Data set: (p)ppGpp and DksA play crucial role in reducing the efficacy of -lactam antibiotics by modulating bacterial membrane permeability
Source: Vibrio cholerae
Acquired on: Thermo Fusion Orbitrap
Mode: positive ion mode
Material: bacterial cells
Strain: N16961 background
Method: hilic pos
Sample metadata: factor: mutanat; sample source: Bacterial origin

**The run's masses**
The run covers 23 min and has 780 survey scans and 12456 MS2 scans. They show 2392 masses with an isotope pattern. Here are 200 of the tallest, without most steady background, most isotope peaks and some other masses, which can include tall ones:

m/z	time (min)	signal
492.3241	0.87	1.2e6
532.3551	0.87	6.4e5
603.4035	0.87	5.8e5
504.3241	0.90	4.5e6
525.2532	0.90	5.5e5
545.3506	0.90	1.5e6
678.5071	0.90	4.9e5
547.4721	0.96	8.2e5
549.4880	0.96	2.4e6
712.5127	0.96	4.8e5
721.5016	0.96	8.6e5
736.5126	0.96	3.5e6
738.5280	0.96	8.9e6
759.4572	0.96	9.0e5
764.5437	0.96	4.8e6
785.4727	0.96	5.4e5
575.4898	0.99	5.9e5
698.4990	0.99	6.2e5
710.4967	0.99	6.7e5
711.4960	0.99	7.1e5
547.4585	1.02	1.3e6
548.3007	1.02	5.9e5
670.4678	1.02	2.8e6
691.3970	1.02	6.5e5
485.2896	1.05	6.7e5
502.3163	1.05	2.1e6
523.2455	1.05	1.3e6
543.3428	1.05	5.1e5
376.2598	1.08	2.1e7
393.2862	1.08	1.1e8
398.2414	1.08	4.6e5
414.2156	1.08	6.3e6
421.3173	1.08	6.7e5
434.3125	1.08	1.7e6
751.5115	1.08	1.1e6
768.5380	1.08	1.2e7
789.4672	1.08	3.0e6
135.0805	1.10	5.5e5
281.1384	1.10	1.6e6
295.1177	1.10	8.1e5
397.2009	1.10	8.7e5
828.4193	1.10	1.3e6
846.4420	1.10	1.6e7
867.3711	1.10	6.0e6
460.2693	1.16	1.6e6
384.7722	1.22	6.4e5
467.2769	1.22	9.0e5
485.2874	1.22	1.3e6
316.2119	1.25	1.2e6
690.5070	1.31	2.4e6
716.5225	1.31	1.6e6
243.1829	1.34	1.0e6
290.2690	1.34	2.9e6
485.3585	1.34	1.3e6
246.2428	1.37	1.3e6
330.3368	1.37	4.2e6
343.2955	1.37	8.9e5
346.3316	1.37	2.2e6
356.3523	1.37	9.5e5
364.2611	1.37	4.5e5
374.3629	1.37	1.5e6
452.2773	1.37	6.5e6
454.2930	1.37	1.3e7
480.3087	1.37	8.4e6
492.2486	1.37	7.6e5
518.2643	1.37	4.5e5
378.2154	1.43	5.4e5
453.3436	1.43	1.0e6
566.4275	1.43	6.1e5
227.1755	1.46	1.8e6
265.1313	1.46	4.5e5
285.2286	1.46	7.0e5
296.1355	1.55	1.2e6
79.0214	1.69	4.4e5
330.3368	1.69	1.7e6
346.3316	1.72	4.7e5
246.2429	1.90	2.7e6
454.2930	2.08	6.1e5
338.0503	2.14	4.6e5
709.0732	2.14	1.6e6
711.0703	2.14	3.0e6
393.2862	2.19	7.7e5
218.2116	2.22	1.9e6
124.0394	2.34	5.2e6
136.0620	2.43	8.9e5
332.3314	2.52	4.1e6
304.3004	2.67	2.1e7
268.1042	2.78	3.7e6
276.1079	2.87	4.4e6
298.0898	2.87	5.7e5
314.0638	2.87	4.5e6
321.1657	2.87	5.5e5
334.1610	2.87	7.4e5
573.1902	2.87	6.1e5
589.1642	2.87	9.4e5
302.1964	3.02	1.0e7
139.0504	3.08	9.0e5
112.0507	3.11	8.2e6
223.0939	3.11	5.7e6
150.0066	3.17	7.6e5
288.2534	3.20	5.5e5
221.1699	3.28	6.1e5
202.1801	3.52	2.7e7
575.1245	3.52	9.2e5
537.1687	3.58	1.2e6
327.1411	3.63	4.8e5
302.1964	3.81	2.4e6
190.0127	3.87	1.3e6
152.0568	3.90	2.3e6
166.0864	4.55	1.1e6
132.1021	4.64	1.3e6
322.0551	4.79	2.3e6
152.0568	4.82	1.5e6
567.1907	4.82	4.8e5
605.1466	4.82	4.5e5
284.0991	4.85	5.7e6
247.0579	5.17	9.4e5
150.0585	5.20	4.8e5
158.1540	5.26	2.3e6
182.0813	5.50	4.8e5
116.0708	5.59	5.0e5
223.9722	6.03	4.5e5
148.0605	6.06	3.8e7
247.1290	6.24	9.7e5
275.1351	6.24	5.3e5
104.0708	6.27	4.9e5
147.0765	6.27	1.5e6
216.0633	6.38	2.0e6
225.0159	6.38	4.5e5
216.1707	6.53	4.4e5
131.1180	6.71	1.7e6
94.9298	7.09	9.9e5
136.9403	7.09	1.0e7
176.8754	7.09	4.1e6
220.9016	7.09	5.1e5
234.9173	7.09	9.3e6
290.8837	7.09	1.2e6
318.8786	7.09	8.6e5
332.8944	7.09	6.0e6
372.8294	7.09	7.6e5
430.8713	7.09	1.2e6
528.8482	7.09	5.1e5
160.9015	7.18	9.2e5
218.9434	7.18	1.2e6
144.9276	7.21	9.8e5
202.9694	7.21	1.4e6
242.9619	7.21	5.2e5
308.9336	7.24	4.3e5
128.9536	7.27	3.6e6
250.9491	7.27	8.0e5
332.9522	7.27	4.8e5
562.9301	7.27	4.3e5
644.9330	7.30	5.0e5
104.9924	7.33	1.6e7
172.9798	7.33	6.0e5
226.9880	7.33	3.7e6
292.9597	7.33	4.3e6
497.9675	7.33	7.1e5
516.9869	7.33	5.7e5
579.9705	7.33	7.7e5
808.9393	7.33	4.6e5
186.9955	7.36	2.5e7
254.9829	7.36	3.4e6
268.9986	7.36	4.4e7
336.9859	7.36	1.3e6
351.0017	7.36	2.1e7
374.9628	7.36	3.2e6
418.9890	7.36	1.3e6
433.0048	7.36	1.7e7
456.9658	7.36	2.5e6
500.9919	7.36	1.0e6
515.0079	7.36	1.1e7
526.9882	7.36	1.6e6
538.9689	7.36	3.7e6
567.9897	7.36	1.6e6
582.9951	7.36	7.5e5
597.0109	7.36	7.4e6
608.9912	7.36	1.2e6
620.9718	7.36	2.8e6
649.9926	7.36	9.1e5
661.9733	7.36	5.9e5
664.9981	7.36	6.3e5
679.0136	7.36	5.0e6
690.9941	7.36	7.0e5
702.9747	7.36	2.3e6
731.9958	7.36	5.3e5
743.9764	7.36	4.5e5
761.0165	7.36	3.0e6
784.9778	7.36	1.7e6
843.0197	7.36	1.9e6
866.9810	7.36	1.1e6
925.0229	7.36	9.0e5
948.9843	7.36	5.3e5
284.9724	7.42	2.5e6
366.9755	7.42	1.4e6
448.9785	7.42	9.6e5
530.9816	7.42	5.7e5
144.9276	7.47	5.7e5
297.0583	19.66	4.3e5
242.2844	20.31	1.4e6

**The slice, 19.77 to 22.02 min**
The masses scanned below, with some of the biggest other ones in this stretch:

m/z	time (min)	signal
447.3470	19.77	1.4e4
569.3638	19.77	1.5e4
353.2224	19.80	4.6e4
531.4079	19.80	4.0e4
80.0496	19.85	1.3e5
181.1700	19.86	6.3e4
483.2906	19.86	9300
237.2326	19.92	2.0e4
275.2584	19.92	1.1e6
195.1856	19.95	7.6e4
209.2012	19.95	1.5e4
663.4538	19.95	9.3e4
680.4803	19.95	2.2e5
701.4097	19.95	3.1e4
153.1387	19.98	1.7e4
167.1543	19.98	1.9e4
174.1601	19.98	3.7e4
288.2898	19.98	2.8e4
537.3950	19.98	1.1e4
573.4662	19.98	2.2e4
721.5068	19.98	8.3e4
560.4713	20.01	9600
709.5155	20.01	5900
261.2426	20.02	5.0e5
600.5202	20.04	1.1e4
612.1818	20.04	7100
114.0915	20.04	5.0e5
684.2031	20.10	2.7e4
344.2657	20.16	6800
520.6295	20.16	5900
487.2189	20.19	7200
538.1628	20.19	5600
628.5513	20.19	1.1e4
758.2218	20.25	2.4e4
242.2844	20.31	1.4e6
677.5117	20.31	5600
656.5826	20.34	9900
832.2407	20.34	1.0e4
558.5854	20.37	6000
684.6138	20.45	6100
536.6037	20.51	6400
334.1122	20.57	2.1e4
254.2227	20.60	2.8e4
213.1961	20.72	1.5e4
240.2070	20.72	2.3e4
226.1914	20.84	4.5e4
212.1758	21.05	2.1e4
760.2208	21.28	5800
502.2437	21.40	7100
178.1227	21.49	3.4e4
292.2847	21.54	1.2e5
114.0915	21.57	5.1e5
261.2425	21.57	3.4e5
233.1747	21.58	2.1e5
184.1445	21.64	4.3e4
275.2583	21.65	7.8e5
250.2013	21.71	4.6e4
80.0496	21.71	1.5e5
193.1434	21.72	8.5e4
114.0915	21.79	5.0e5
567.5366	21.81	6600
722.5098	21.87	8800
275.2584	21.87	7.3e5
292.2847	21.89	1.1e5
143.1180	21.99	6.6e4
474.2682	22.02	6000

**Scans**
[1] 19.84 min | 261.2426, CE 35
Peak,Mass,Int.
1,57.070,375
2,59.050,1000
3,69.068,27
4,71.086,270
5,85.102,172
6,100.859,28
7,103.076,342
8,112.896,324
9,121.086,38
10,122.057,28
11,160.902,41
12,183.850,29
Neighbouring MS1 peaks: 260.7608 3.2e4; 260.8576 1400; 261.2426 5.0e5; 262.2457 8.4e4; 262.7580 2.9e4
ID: Likely formula C15H32O3 ([M+H]+, ion C15H33O3+). Class: Organooxygen compounds.
Fragment ions:
  m/z 57.070 C4H9+
  m/z 59.050 C3H7O+
  m/z 71.086 C5H11+ loss of C10H22O3
  m/z 85.102 C6H13+ loss of C9H20O3
  m/z 103.076 C5H11O2+ loss of C10H22O
Structure candidates for C15H32O3 [M+H]+, most likely first:
  1-[2-(2-methoxyethoxy)ethoxy]decane, CCCCCCCCCCOCCOCCOC 0.45
  not listed 0.55

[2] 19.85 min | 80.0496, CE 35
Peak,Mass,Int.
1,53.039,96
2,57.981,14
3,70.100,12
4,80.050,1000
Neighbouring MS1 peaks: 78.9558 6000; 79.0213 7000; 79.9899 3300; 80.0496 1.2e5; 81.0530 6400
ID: Ion formula C5H6N+; adduct and structure open.
Fragment ions:
  m/z 53.039 C4H5+ loss of HCN
  m/z 80.050 precursor

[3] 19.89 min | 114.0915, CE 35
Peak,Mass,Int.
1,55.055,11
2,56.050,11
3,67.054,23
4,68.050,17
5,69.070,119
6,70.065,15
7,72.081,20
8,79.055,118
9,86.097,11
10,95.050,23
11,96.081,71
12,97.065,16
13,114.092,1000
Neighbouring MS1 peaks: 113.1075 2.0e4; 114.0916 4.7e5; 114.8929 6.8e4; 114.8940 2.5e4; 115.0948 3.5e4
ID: Ion formula C6H12NO+; adduct and structure open.
Fragment ions:
  m/z 55.055 C4H7+ loss of C2H5NO
  m/z 56.050 C3H6N+ loss of C3H6O
  m/z 67.054 C5H7+ loss of CH5NO
  m/z 68.050 C4H6N+ loss of C2H6O
  m/z 69.070 C5H9+ loss of CH3NO
  m/z 70.065 C4H8N+ loss of C2H4O
  m/z 72.081 C4H10N+ loss of C2H2O
  m/z 79.055 C6H7+ loss of H2O + NH3
  m/z 86.097 C5H12N+ loss of CO
  m/z 96.081 C6H10N+ loss of H2O
  m/z 97.065 C6H9O+ loss of NH3
  m/z 114.092 precursor

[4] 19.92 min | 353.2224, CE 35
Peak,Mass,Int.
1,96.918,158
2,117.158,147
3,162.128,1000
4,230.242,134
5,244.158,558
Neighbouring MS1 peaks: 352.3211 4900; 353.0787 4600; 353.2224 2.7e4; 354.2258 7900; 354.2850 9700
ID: Ion formula C22H29N2O2+; adduct and structure open.
Fragment ions:
  m/z 162.128 C11H16N+ loss of C11H13NO2
  m/z 244.158 C15H20N2O+•

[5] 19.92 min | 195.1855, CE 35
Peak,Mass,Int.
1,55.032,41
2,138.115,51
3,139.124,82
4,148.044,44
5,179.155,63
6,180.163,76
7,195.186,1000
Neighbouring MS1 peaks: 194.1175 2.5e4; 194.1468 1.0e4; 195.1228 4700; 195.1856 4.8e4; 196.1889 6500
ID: Ion formula C12H23N2+; adduct and structure open.
Fragment ions:
  m/z 139.124 C8H15N2+ loss of C4H8
  m/z 179.155 C11H19N2+ loss of CH4
  m/z 195.186 precursor

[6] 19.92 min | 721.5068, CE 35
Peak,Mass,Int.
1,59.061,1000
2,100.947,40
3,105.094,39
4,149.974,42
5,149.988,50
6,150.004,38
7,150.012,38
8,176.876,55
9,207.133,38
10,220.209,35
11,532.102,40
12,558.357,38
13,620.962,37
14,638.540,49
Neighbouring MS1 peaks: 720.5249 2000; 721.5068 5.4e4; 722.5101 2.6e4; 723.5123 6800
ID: Ion formula C44H70N2O4P+; adduct and structure open. This ion alone may not settle the call.
Fragment ions:
  m/z 59.061 C2H7N2+

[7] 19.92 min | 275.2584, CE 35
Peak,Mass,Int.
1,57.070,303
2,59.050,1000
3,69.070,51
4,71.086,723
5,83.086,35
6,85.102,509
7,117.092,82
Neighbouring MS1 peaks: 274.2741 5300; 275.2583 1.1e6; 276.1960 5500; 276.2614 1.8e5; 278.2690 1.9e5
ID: Likely formula C16H34O3 ([M+H]+, ion C16H35O3+).
Fragment ions:
  m/z 57.070 C4H9+
  m/z 59.050 C3H7O+
  m/z 69.070 C5H9+
  m/z 71.086 C5H11+
  m/z 85.102 C6H13+ loss of C10H22O3
  m/z 117.092 C6H13O2+ loss of C10H22O
Structure candidates for C16H34O3 [M+H]+, most likely first:
  1-(1-decoxypropan-2-yloxy)propan-2-ol, CCCCCCCCCCOCC(C)OCC(C)O 0.11
  CC(C)CCCC(C)CCOCC(C)OCC(C)O (in silico) 0.08
  not listed 0.81

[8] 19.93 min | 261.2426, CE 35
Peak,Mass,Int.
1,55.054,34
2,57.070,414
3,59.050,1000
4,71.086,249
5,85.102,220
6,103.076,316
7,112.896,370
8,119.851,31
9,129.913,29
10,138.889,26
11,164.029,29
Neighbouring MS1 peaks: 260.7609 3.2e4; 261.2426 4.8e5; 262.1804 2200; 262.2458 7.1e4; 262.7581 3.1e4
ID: Likely formula C15H32O3 ([M+H]+, ion C15H33O3+). Class: Organooxygen compounds.
Fragment ions:
  m/z 57.070 C4H9+
  m/z 59.050 C3H7O+
  m/z 71.086 C5H11+ loss of C10H22O3
  m/z 85.102 C6H13+ loss of C9H20O3
  m/z 103.076 C5H11O2+ loss of C10H22O
Structure candidates for C15H32O3 [M+H]+, most likely first:
  1-[2-(2-methoxyethoxy)ethoxy]decane, CCCCCCCCCCOCCOCCOC 0.45
  not listed 0.55

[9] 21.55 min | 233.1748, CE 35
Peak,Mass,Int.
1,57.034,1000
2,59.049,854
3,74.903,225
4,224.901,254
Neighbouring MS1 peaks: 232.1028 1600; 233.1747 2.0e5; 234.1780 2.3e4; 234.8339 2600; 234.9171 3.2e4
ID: Ion formula C12H25O4+; adduct and structure open.
Fragment ions:
  m/z 57.034 C3H5O+ loss of C9H20O3
  m/z 59.049 C3H7O+ loss of C9H18O3

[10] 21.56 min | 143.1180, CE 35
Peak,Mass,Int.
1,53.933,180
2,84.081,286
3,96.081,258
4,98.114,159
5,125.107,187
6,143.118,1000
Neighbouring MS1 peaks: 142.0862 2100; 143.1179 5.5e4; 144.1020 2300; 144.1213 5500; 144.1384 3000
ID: Ion formula C7H15N2O+; adduct and structure open.
Fragment ions:
  m/z 84.081 C5H10N+ loss of C2H5NO
  m/z 96.081 C6H10N+ loss of CH5NO
  m/z 125.107 C7H13N2+ loss of H2O
  m/z 143.118 precursor
Structure candidates for C7H14N2O [M+H]+, most likely first:
  1-(2,5-diazabicyclo[2.2.1]heptan-1-yl)ethanol, CC(O)C12CNC(CN1)C2 0.09
  OC12CNCC(CNC1)C2 (in silico) 0.07
  N-(2,5-dimethylpiperidin-4-ylidene)hydroxylamine, CC1CC(=NO)C(C)CN1 0.06
  OCC1NCC2CNCC21 0.06
  not listed 0.72

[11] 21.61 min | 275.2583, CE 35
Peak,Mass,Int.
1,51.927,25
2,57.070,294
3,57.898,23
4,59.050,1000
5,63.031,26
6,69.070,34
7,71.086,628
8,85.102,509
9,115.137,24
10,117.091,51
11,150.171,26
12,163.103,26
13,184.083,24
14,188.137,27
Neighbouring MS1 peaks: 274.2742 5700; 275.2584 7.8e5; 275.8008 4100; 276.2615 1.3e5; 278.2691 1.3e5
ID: Likely formula C16H34O3 ([M+H]+, ion C16H35O3+).
Fragment ions:
  m/z 57.070 C4H9+
  m/z 59.050 C3H7O+
  m/z 71.086 C5H11+
  m/z 85.102 C6H13+ loss of C10H22O3
  m/z 117.091 C6H13O2+ loss of C10H22O
Structure candidates for C16H34O3 [M+H]+, most likely first:
  1-(1-decoxypropan-2-yloxy)propan-2-ol, CCCCCCCCCCOCC(C)OCC(C)O 0.11
  CC(C)CCCC(C)CCOCC(C)OCC(C)O (in silico) 0.08
  not listed 0.81

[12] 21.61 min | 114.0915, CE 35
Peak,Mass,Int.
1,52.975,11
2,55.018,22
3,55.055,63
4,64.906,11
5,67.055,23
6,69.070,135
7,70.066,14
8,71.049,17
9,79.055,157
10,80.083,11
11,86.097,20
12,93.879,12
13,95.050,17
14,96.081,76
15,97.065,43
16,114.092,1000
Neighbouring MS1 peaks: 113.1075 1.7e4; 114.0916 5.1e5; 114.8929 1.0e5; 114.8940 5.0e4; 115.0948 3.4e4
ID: Ion formula C6H12NO+; adduct and structure open.
Fragment ions:
  m/z 55.018 C3H3O+ loss of C3H9N
  m/z 55.055 C4H7+ loss of C2H5NO
  m/z 67.055 C5H7+ loss of CH5NO
  m/z 69.070 C5H9+ loss of CH3NO
  m/z 70.066 C4H8N+ loss of C2H4O
  m/z 71.049 C4H7O+ loss of C2H5N
  m/z 79.055 C6H7+ loss of H2O + NH3
  m/z 86.097 C5H12N+ loss of CO
  m/z 96.081 C6H10N+ loss of H2O
  m/z 97.065 C6H9O+ loss of NH3
  m/z 114.092 precursor

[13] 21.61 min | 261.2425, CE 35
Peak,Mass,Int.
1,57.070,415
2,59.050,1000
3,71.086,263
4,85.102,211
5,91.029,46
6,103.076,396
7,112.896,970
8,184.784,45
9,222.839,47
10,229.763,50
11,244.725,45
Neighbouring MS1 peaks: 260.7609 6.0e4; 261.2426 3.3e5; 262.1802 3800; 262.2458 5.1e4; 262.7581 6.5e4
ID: Likely formula C15H32O3 ([M+H]+, ion C15H33O3+). Class: Organooxygen compounds.
Fragment ions:
  m/z 57.070 C4H9+
  m/z 59.050 C3H7O+
  m/z 71.086 C5H11+ loss of C10H22O3
  m/z 85.102 C6H13+ loss of C9H20O3
  m/z 103.076 C5H11O2+ loss of C10H22O
Structure candidates for C15H32O3 [M+H]+, most likely first:
  1-[2-(2-methoxyethoxy)ethoxy]decane, CCCCCCCCCCOCCOCCOC 0.45
  not listed 0.55

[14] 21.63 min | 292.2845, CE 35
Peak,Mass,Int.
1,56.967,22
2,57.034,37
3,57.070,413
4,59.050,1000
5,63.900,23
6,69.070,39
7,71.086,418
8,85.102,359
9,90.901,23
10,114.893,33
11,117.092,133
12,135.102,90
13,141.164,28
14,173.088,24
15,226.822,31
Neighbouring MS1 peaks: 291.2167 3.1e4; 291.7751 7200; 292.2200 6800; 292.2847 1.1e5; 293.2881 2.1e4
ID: Likely formula C16H34O3 ([M+NH4]+, ion C16H38NO3+).
Fragment ions:
  m/z 57.070 C4H9+
  m/z 59.050 C3H7O+
  m/z 71.086 C5H11+
  m/z 85.102 C6H13+
  m/z 117.092 C6H13O2+
  m/z 135.102 C6H15O3+ loss of C10H23N

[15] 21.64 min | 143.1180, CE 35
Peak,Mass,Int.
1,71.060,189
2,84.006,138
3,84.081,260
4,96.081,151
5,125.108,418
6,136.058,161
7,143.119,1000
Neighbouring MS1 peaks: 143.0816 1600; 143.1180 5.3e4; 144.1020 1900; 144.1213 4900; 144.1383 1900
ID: Likely formula C7H14N2O ([M+H]+, ion C7H15N2O+).
Fragment ions:
  m/z 71.060 C3H7N2+ loss of C4H8O
  m/z 84.081 C5H10N+ loss of C2H5NO
  m/z 96.081 C6H10N+ loss of CH5NO
  m/z 125.108 C7H13N2+ loss of H2O
  m/z 143.119 precursor

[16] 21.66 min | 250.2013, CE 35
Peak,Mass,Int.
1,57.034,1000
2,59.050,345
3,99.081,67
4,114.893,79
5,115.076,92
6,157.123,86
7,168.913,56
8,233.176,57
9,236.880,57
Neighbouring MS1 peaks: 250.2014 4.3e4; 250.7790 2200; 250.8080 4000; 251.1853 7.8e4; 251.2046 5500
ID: Ion formula probably C12H28NO4+.
Fragment ions:
  m/z 57.034 C3H5O+
  m/z 59.050 C3H7O+ loss of C9H21NO3
  m/z 99.081 C6H11O+
  m/z 115.076 C6H11O2+
  m/z 157.123 C9H17O2+
  m/z 233.176 C12H25O4+ loss of NH3
Structure candidates for C12H24O4 [M+NH4]+, most likely first:
  C=CCOCC(C)OCC(C)OCC(C)O 0.31
  2-[2-(2-prop-2-enoxypropoxy)propoxy]propan-1-ol, C=CCOC(C)COC(C)COC(C)CO 0.05
  not listed 0.64

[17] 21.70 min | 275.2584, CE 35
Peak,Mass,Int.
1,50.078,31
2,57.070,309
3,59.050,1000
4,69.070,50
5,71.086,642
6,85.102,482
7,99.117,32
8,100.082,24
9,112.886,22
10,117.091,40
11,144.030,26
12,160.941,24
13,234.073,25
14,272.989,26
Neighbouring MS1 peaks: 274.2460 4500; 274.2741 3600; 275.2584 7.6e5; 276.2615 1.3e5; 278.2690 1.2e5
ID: Likely formula C16H34O3 ([M+H]+, ion C16H35O3+).
Fragment ions:
  m/z 57.070 C4H9+
  m/z 59.050 C3H7O+
  m/z 69.070 C5H9+
  m/z 71.086 C5H11+
  m/z 85.102 C6H13+ loss of C10H22O3
  m/z 117.091 C6H13O2+ loss of C10H22O
Structure candidates for C16H34O3 [M+H]+, most likely first:
  1-(1-decoxypropan-2-yloxy)propan-2-ol, CCCCCCCCCCOCC(C)OCC(C)O 0.11
  CC(C)CCCC(C)CCOCC(C)OCC(C)O (in silico) 0.08
  not listed 0.81

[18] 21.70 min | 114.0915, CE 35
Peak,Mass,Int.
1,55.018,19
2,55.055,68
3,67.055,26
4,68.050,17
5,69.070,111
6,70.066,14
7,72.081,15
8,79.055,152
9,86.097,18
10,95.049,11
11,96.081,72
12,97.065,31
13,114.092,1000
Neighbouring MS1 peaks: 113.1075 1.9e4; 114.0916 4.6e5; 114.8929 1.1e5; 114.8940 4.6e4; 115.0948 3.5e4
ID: Ion formula C6H12NO+; adduct and structure open.
Fragment ions:
  m/z 55.018 C3H3O+ loss of C3H9N
  m/z 55.055 C4H7+ loss of C2H5NO
  m/z 67.055 C5H7+ loss of CH5NO
  m/z 68.050 C4H6N+ loss of C2H6O
  m/z 69.070 C5H9+ loss of CH3NO
  m/z 70.066 C4H8N+ loss of C2H4O
  m/z 72.081 C4H10N+ loss of C2H2O
  m/z 79.055 C6H7+ loss of H2O + NH3
  m/z 86.097 C5H12N+ loss of CO
  m/z 96.081 C6H10N+ loss of H2O
  m/z 97.065 C6H9O+ loss of NH3
  m/z 114.092 precursor

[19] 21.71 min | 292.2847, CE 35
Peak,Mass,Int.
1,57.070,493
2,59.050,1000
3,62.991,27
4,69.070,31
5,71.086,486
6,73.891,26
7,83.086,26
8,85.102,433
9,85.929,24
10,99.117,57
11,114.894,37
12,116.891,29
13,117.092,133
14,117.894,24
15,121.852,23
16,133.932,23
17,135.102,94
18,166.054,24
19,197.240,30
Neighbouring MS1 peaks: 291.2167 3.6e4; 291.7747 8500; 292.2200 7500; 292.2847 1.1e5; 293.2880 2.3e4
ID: Likely formula C16H34O3 ([M+NH4]+, ion C16H38NO3+).
Fragment ions:
  m/z 57.070 C4H9+
  m/z 59.050 C3H7O+
  m/z 71.086 C5H11+
  m/z 85.102 C6H13+
  m/z 99.117 C7H15+
  m/z 117.092 C6H13O2+
  m/z 135.102 C6H15O3+ loss of C10H23N

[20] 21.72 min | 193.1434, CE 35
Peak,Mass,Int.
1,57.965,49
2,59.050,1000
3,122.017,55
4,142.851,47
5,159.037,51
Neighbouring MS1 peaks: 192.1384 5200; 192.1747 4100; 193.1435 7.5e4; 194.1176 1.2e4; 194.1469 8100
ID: Ion formula C9H21O4+; adduct and structure open.
Fragment ions:
  m/z 59.050 C3H7O+ loss of C6H14O3

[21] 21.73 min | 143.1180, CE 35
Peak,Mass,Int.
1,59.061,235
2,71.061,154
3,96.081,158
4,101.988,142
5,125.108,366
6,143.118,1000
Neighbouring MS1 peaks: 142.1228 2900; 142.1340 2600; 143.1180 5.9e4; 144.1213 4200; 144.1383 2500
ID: Likely formula C7H14N2O ([M+H]+, ion C7H15N2O+).
Fragment ions:
  m/z 59.061 C2H7N2+ loss of C5H8O
  m/z 71.061 C3H7N2+ loss of C4H8O
  m/z 96.081 C6H10N+ loss of CH5NO
  m/z 125.108 C7H13N2+ loss of H2O
  m/z 143.118 precursor
Structure candidates for C7H14N2O [M+H]+, most likely first:
  OC1CNC2CNCC2C1 (in silico) 0.10
  CN1C=NC(C)(CO)CC1 (in silico) 0.05
  OCC1NCC2CNCC21 0.04
  not listed 0.81

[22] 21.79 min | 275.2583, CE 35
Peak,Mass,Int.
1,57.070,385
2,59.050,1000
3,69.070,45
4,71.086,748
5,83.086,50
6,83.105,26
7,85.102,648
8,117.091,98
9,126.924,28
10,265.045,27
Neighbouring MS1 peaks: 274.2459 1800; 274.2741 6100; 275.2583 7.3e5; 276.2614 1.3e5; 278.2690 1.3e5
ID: Likely formula C16H34O3 ([M+H]+, ion C16H35O3+).
Fragment ions:
  m/z 57.070 C4H9+
  m/z 59.050 C3H7O+
  m/z 69.070 C5H9+
  m/z 71.086 C5H11+
  m/z 83.086 C6H11+
  m/z 85.102 C6H13+ loss of C10H22O3
  m/z 117.091 C6H13O2+ loss of C10H22O
Structure candidates for C16H34O3 [M+H]+, most likely first:
  1-(1-decoxypropan-2-yloxy)propan-2-ol, CCCCCCCCCCOCC(C)OCC(C)O 0.11
  CC(C)CCCC(C)CCOCC(C)OCC(C)O (in silico) 0.08
  not listed 0.81

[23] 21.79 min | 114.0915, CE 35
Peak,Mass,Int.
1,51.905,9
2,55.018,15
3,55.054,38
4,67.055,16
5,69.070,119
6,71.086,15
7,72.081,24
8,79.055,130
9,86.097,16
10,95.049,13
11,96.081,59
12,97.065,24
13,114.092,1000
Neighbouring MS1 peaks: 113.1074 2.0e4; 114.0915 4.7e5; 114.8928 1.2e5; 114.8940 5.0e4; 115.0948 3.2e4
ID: Ion formula C6H12NO+; adduct and structure open.
Fragment ions:
  m/z 55.018 C3H3O+ loss of C3H9N
  m/z 55.054 C4H7+ loss of C2H5NO
  m/z 67.055 C5H7+ loss of CH5NO
  m/z 69.070 C5H9+ loss of CH3NO
  m/z 71.086 C5H11+ loss of HNCO
  m/z 72.081 C4H10N+ loss of C2H2O
  m/z 79.055 C6H7+ loss of H2O + NH3
  m/z 86.097 C5H12N+ loss of CO
  m/z 96.081 C6H10N+ loss of H2O
  m/z 97.065 C6H9O+ loss of NH3
  m/z 114.092 precursor

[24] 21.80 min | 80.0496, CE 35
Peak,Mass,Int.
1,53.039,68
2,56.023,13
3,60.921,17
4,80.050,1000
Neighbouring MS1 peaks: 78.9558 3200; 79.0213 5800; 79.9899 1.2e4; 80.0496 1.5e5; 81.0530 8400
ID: Ion formula C5H6N+; adduct and structure open.
Fragment ions:
  m/z 53.039 C4H5+ loss of HCN
  m/z 80.050 precursor

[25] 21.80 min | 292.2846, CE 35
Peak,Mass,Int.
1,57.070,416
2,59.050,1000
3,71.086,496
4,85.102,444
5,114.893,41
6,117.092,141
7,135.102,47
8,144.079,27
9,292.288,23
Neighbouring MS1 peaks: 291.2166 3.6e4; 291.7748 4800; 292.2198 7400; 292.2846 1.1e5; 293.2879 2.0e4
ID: Likely formula C16H34O3 ([M+NH4]+, ion C16H38NO3+).
Fragment ions:
  m/z 57.070 C4H9+
  m/z 59.050 C3H7O+
  m/z 71.086 C5H11+
  m/z 85.102 C6H13+
  m/z 117.092 C6H13O2+
  m/z 135.102 C6H15O3+ loss of C10H23N
  m/z 292.288 precursor

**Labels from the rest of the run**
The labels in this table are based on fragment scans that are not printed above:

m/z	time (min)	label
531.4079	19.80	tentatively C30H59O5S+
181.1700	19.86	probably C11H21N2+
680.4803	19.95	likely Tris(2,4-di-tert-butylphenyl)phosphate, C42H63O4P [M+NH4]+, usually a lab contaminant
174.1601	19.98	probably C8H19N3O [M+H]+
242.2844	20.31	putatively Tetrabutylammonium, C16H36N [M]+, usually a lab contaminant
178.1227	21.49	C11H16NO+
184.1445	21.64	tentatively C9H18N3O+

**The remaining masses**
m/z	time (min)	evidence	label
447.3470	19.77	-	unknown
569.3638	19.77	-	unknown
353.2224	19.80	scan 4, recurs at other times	C22H29N2O2+ (perhaps background, or a peak's tail)
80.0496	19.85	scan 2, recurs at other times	C5H6N+ (perhaps background, or a peak's tail)
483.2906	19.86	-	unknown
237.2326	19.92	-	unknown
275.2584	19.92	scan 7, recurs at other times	probably C16H34O3 [M+H]+ (perhaps background, or a peak's tail)
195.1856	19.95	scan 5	C12H23N2+
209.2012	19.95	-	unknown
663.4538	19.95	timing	probably [M+H]+ of the molecule that gives 680.4803 (likely Tris(2,4-di-tert-butylphenyl)phosphate), usually a lab contaminant
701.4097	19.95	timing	probably [M+K]+ of the molecule that gives 680.4803 (likely Tris(2,4-di-tert-butylphenyl)phosphate), usually a lab contaminant
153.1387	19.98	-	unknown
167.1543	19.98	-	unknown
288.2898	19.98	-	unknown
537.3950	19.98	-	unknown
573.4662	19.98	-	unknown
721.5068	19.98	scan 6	probably C44H70N2O4P+
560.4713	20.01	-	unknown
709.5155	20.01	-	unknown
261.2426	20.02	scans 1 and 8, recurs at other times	probably C15H32O3 [M+H]+ (perhaps background, or a peak's tail)
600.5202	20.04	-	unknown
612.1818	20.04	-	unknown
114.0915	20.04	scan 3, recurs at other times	C6H12NO+ (perhaps background, or a peak's tail)
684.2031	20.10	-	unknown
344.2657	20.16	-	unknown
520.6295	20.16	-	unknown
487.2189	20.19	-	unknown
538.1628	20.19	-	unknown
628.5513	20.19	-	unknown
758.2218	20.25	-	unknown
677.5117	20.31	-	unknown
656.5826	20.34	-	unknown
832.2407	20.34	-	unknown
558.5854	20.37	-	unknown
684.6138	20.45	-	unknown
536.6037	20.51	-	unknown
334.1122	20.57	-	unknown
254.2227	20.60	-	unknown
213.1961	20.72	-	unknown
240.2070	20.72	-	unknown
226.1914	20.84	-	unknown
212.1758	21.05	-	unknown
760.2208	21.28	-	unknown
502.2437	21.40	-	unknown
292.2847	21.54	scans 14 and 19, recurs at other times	probably C16H34O3 [M+NH4]+ (perhaps background, or a peak's tail)
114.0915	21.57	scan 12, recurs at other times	C6H12NO+ (perhaps background, or a peak's tail)
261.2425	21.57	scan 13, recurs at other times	probably C15H32O3 [M+H]+ (perhaps background, or a peak's tail)
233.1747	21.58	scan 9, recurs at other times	C12H25O4+ (perhaps background, or a peak's tail)
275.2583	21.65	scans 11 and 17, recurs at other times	probably C16H34O3 [M+H]+ (perhaps background, or a peak's tail)
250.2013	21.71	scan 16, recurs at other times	tentatively C12H28NO4+ (perhaps background, or a peak's tail)
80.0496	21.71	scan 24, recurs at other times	C5H6N+ (perhaps background, or a peak's tail)
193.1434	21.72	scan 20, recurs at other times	C9H21O4+ (perhaps background, or a peak's tail)
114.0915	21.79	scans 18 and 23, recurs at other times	C6H12NO+ (perhaps background, or a peak's tail)
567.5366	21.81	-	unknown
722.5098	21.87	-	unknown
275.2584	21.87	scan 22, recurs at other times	probably C16H34O3 [M+H]+ (perhaps background, or a peak's tail)
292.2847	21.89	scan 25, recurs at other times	probably C16H34O3 [M+NH4]+ (perhaps background, or a peak's tail)
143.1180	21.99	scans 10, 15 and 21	probably C7H14N2O [M+H]+
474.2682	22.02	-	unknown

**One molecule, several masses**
- At 19.95 min, 3 masses probably come from one molecule, likely Tris(2,4-di-tert-butylphenyl)phosphate (C42H63O4P), usually a lab contaminant: 680.4803 [M+NH4]+, 663.4538 [M+H]+ and 701.4097 [M+K]+.